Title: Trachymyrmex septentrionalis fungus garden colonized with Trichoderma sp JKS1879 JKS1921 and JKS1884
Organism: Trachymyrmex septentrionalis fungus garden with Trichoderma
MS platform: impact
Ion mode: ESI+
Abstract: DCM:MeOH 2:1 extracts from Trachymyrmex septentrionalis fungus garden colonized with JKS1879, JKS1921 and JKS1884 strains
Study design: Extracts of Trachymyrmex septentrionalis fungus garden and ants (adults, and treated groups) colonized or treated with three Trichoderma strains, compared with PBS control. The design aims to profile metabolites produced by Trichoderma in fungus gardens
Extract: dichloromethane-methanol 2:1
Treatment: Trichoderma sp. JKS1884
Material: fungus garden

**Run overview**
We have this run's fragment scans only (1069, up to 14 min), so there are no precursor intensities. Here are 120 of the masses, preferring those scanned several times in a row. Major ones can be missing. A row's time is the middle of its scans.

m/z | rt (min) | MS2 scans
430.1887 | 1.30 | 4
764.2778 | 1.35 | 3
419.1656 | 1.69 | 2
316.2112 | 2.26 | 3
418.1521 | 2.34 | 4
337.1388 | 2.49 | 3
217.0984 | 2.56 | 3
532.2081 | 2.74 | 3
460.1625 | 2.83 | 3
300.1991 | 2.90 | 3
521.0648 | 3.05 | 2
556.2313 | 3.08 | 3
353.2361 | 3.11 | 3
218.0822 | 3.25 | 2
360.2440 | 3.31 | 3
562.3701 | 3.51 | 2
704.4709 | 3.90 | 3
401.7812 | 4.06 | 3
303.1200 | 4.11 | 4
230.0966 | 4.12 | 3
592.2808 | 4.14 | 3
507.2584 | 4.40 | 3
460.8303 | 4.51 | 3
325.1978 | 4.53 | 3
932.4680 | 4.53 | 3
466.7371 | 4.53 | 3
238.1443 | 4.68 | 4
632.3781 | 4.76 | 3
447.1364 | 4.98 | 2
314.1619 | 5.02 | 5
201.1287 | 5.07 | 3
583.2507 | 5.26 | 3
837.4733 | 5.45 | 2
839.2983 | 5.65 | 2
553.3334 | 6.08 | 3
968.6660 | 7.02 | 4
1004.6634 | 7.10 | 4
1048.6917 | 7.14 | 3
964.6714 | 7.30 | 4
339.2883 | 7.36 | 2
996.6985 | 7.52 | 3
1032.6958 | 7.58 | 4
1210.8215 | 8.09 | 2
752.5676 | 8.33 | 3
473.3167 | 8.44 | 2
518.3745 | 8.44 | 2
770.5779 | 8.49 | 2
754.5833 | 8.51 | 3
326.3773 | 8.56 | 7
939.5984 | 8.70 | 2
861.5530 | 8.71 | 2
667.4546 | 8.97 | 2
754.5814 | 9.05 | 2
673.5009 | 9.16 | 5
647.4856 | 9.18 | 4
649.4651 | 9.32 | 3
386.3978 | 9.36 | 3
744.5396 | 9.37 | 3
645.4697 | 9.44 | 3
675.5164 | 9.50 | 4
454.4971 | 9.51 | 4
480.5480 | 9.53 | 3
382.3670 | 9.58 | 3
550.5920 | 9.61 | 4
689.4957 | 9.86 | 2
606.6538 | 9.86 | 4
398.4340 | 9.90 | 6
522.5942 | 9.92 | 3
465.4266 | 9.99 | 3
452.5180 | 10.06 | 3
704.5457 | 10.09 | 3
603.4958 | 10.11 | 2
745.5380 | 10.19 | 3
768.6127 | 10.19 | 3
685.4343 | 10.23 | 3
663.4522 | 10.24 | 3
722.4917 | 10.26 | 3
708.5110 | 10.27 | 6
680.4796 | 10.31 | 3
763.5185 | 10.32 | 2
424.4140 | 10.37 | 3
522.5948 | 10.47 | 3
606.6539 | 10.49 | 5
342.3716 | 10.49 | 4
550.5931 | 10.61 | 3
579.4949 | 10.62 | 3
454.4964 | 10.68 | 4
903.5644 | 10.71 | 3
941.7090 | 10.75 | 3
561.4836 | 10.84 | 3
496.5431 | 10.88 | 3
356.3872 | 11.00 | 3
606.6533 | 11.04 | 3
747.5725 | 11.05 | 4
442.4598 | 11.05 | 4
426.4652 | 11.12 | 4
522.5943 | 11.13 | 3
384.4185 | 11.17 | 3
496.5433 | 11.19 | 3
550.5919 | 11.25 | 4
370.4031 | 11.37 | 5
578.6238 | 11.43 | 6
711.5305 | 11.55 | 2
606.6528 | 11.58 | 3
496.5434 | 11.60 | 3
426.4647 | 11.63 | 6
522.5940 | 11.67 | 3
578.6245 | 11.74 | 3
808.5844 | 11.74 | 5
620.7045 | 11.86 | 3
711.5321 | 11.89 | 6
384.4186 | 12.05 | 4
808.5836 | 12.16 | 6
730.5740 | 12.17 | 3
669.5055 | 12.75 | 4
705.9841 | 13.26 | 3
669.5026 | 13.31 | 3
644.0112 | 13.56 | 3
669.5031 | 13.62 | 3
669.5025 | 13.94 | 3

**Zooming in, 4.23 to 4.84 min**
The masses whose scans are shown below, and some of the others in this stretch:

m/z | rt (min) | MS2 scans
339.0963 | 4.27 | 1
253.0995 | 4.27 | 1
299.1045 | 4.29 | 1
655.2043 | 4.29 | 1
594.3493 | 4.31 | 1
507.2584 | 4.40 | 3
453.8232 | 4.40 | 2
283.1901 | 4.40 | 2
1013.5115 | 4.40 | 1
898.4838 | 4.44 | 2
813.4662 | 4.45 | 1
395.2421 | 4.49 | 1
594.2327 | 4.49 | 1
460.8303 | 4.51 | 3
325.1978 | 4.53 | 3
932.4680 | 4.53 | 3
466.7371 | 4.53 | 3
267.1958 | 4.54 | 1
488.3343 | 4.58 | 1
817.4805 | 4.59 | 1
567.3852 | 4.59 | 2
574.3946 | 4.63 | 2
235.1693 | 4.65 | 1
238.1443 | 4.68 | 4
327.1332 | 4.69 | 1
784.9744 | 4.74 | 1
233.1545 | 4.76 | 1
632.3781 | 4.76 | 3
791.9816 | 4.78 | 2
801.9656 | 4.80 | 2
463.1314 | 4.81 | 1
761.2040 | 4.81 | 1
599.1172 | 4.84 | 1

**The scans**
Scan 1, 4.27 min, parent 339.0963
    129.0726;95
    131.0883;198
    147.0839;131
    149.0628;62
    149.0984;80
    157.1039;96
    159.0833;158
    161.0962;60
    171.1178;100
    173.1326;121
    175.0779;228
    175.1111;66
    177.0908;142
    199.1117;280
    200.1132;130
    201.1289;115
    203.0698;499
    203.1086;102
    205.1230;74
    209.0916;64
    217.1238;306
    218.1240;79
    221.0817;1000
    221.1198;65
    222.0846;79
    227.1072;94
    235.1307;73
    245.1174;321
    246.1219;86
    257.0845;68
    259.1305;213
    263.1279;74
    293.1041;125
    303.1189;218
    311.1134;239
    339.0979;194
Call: [M+Na]+ of C15H21ClO5; probably Heptelidic acid chlorohydrin, CC(C)C1CCC(O)(CCl)C2C(=O)OCC(C(=O)O)=CC12 or a near isomer. Estimated probability 0.76. Likely class: Prenol lipids.
Annotated peaks: 339.0979: C15H21ClNaO5+ (precursor) | 259.1305: C14H20NaO3+ (CHClO2 lost) | 235.1307: C12H20NaO3+ | 221.1198: C13H17O3+ | 221.0817: C12H13O4+ | 217.1238: C14H17O2+ | 205.1230: C13H17O2+ | 203.1086: C13H15O2+ | 201.1289: C14H17O+ | 175.1111: C10H16NaO+ | 173.1326: C13H17+ | 171.1178: C13H15+ | 161.0962: C11H13O+
Chance of each structure for C15H21ClO5 [M+Na]+: Heptelidic acid chlorohydrin, CC(C)C1CCC(O)(CCl)C2C(=O)OCC(C(=O)O)=CC12 50% | not listed 50%

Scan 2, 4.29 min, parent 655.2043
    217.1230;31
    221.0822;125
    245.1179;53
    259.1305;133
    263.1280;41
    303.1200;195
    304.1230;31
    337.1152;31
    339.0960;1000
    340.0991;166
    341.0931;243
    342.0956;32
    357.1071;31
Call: Elutes with scan 1, and the two masses fit one molecule, C15H21ClO5, as [M+Na]+ there and [2M+Na]+ here. So this ion is probably C30H42Cl2NaO10+.
Annotated peaks: 339.0960: C24H16Cl+ | 259.1305: C14H20NaO3+ | 221.0822: C12H13O4+

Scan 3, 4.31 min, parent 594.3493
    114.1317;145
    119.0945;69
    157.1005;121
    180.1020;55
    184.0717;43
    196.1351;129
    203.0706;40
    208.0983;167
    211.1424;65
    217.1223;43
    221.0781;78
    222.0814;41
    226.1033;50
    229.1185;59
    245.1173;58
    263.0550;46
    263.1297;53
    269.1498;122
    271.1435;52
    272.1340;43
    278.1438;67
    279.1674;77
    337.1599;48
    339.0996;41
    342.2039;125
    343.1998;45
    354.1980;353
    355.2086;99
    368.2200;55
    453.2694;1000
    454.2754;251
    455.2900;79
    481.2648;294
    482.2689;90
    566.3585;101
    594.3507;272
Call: Ion C29H48N5O8+, likely [M+H]+ of C29H47N5O8; structure open. Estimated probability 0.94. Likely class: Peptidomimetics.
Annotated peaks: 594.3507: C29H48N5O8+ (precursor) | 566.3585: C28H48N5O7+ (CO lost) | 481.2648: C23H37N4O7+ | 368.2200: C18H30N3O5+ | 354.1980: C12H28N5O7+ | 343.1998: C15H27N4O5+ | 342.2039: C16H28N3O5+ | 337.1599: C13H25N2O8+ | 279.1674: C10H23N4O5+ | 229.1185: C10H17N2O4+ | 226.1033: C6H16N3O6+ | 221.0781: C7H13N2O6+ | 211.1424: C6H19N4O4+ | 208.0983: C11H14NO3+ | 203.0706: C12H11O3+ | 196.1351: C11H18NO2+ | 184.0717: C7H10N3O3+ | 180.1020: C10H14NO2+
Chance of each structure for C29H47N5O8 [M+H]+: CC(C)C1NC(=O)C2C(C)CCN2C(=O)C(CC2CO2)OC(=O)CCNC(=O)C(C)N(C)C(=O)C(C(C)C)N(C)C1=O (in silico) 10% | CC(C)C1NC(=O)C2CCCCN2C(=O)C(CC2CO2)OC(=O)CCNC(=O)C(C)N(C)C(=O)C(C(C)C)N(C)C1=O (in silico) 4% | not listed 86%

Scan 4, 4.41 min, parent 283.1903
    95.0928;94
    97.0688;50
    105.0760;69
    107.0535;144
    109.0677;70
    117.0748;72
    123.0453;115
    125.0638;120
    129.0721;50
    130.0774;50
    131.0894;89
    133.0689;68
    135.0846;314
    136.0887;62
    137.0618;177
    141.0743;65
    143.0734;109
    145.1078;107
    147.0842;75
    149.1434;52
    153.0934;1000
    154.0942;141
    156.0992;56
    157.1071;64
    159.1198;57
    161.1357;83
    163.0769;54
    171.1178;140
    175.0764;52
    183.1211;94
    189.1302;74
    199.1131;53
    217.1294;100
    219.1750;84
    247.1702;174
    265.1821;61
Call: Ion formula C16H27O4+; adduct and structure open. Some main peaks are unassigned, so the spectrum may be mixed.

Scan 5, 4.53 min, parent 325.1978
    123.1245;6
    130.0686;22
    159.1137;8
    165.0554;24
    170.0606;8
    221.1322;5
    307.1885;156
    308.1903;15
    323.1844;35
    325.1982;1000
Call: Ion C16H30NaO5+, likely [M+Na]+ of C16H30O5; structure open. Estimated probability 0.76.
Annotated peaks: 325.1982: C16H30NaO5+ (precursor) | 307.1885: C16H28NaO4+ (H2O lost)
Chance of each structure for C16H30O5 [M+Na]+: Gemcabene, CC(C)(CCCCOCCCCC(C)(C)C(=O)O)C(=O)O 41% | not listed 59%

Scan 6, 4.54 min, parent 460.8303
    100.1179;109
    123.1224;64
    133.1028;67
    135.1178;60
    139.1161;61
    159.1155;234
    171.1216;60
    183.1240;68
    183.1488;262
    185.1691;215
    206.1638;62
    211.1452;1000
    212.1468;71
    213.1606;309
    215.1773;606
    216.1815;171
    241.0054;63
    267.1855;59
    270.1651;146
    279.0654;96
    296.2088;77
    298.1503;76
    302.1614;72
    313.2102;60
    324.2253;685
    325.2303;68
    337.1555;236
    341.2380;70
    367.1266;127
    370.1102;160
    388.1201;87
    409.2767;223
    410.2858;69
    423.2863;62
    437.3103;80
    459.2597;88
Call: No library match. No confident formula. Small ions: 135.1178 C10H15+, 133.1028 C10H13+.

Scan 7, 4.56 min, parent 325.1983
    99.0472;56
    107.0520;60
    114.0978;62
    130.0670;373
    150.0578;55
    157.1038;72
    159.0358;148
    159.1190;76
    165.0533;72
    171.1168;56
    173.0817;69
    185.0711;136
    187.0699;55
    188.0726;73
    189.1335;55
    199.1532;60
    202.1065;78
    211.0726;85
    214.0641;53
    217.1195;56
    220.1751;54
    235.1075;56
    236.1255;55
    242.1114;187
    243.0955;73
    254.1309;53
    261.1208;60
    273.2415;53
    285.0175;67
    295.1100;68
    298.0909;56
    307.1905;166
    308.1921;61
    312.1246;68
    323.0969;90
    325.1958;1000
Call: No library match. No confident formula. Mass differences fit H2O to 307.1905.

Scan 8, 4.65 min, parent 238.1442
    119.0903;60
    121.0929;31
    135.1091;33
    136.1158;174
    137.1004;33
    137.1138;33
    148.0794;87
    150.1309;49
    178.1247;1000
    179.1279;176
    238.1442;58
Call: Ion C13H20NO3+, likely [M+H]+ of C13H19NO3; structure open. A better scan would help confirm this. Estimated probability 0.83.
Annotated peaks: 238.1442: C13H20NO3+ (precursor) | 178.1247: C11H16NO+ (C2H4O2 lost)

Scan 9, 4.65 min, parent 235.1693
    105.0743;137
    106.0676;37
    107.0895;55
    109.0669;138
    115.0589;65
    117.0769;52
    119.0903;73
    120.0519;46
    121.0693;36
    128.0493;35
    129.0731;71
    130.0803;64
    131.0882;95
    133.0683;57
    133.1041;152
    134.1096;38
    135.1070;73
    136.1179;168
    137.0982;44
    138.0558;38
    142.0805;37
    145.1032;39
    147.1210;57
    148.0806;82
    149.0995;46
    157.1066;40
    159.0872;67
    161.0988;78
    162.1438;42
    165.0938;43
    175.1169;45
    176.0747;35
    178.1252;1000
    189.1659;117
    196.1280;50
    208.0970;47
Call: Ion formula probably C15H23O2+. Some main peaks are unassigned, so the spectrum may be mixed.

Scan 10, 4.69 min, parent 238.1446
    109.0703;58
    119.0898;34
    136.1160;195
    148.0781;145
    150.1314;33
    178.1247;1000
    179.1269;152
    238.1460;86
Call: Ion C13H20NO3+, likely [M+H]+ of C13H19NO3; structure open. A better scan would help confirm this. Estimated probability 0.79.
Annotated peaks: 238.1460: C13H20NO3+ (precursor) | 178.1247: C11H16NO+ (C2H4O2 lost)

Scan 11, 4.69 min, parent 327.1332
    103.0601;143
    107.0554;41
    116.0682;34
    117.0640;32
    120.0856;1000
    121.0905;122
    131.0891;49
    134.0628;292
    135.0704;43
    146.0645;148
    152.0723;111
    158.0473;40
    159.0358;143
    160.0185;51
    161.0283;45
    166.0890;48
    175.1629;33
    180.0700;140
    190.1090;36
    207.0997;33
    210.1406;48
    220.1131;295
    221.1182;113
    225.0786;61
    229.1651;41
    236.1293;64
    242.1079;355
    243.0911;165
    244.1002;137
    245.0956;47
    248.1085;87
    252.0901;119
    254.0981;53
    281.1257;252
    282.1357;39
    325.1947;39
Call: Ion C18H19N2O4+, likely [M+H]+ of C18H18N2O4; structure open.

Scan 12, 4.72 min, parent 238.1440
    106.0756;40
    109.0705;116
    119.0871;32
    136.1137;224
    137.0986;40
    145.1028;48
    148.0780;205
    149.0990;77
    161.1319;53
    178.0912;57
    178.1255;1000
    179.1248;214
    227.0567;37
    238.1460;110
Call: Ion formula C13H20NO3+; adduct and structure open. A better scan would help confirm this. Some main peaks are unassigned, so the spectrum may be mixed.

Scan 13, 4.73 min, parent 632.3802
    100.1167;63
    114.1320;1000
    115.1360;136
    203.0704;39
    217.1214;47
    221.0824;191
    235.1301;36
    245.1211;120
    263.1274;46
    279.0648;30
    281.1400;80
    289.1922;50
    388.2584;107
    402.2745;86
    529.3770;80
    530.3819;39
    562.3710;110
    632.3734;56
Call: Ion C36H50N5O5+, likely [M+H]+ of C36H49N5O5; structure open. Some main peaks are unassigned, so the spectrum may be mixed.

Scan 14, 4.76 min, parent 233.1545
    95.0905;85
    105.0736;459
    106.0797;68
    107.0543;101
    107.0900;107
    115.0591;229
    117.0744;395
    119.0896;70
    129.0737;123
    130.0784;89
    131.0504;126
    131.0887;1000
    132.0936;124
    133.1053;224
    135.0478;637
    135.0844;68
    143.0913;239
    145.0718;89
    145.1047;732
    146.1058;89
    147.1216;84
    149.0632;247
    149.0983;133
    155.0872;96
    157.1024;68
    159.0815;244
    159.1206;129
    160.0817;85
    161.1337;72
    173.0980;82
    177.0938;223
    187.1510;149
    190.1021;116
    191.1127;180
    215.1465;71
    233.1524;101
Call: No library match. No confident formula. Mass differences fit CH2O2 to 187.1510, C4H8 to 177.0938. Small ions: 161.1337 C12H17+, 157.1024 C12H13+.

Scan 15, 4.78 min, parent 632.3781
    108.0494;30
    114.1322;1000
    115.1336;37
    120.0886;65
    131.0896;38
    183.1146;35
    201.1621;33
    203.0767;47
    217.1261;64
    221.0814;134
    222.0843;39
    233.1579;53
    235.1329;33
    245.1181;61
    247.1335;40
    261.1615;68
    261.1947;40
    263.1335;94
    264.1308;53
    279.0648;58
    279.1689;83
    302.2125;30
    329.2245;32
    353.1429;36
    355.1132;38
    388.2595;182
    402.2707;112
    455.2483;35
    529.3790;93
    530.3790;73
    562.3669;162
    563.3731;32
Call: Ion C36H50N5O5+, likely [M+H]+ of C36H49N5O5; structure open.

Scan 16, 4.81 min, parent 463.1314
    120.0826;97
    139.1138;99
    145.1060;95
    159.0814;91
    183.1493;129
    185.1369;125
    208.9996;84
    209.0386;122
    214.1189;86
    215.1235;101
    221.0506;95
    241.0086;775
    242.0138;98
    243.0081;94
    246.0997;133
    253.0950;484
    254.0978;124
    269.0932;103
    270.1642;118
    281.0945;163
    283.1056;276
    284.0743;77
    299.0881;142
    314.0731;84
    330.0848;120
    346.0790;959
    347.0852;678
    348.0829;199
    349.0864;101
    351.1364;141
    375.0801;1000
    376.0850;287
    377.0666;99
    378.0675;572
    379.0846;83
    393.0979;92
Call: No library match. No confident formula. Small ions: 139.1138 C9H15O+, 120.0826 C8H10N+.

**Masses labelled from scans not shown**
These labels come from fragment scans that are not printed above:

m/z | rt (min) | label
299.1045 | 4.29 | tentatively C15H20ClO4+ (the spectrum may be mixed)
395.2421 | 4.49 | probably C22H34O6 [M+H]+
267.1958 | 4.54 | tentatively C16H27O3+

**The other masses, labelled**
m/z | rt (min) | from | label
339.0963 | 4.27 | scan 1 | likely Heptelidic acid chlorohydrin or an isomer, C15H21ClO5 [M+Na]+
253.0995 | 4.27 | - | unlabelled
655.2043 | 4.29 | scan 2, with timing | probably [2M+Na]+ of the molecule that gives 339.0963 (likely Heptelidic acid chlorohydrin or an isomer)
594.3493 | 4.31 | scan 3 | probably C29H47N5O8 [M+H]+
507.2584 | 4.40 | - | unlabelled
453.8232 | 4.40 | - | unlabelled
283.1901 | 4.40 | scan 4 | probably C16H27O4+ (the spectrum may be mixed)
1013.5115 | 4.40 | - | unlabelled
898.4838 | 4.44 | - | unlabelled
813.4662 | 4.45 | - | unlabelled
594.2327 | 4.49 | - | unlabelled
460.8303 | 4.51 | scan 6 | unlabelled
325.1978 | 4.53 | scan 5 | probably C16H30O5 [M+Na]+
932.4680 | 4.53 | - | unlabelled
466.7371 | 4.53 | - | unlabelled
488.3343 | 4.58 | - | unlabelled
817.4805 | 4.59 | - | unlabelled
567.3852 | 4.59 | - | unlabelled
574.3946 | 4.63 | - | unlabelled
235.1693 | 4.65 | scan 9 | tentatively C15H23O2+ (the spectrum may be mixed)
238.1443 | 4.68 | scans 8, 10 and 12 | probably C13H19NO3 [M+H]+
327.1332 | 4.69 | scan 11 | probably C18H18N2O4 [M+H]+
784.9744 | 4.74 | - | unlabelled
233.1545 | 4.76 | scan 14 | unlabelled
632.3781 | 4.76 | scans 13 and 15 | probably C36H49N5O5 [M+H]+ (the spectrum may be mixed)
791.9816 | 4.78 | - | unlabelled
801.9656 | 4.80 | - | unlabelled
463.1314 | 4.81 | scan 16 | unlabelled
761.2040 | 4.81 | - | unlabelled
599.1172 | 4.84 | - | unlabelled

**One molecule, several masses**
- At 4.27 min, 2 masses probably come from one molecule, likely Heptelidic acid chlorohydrin or an isomer (C15H21ClO5): 339.0963 [M+Na]+ and 655.2043 [2M+Na]+.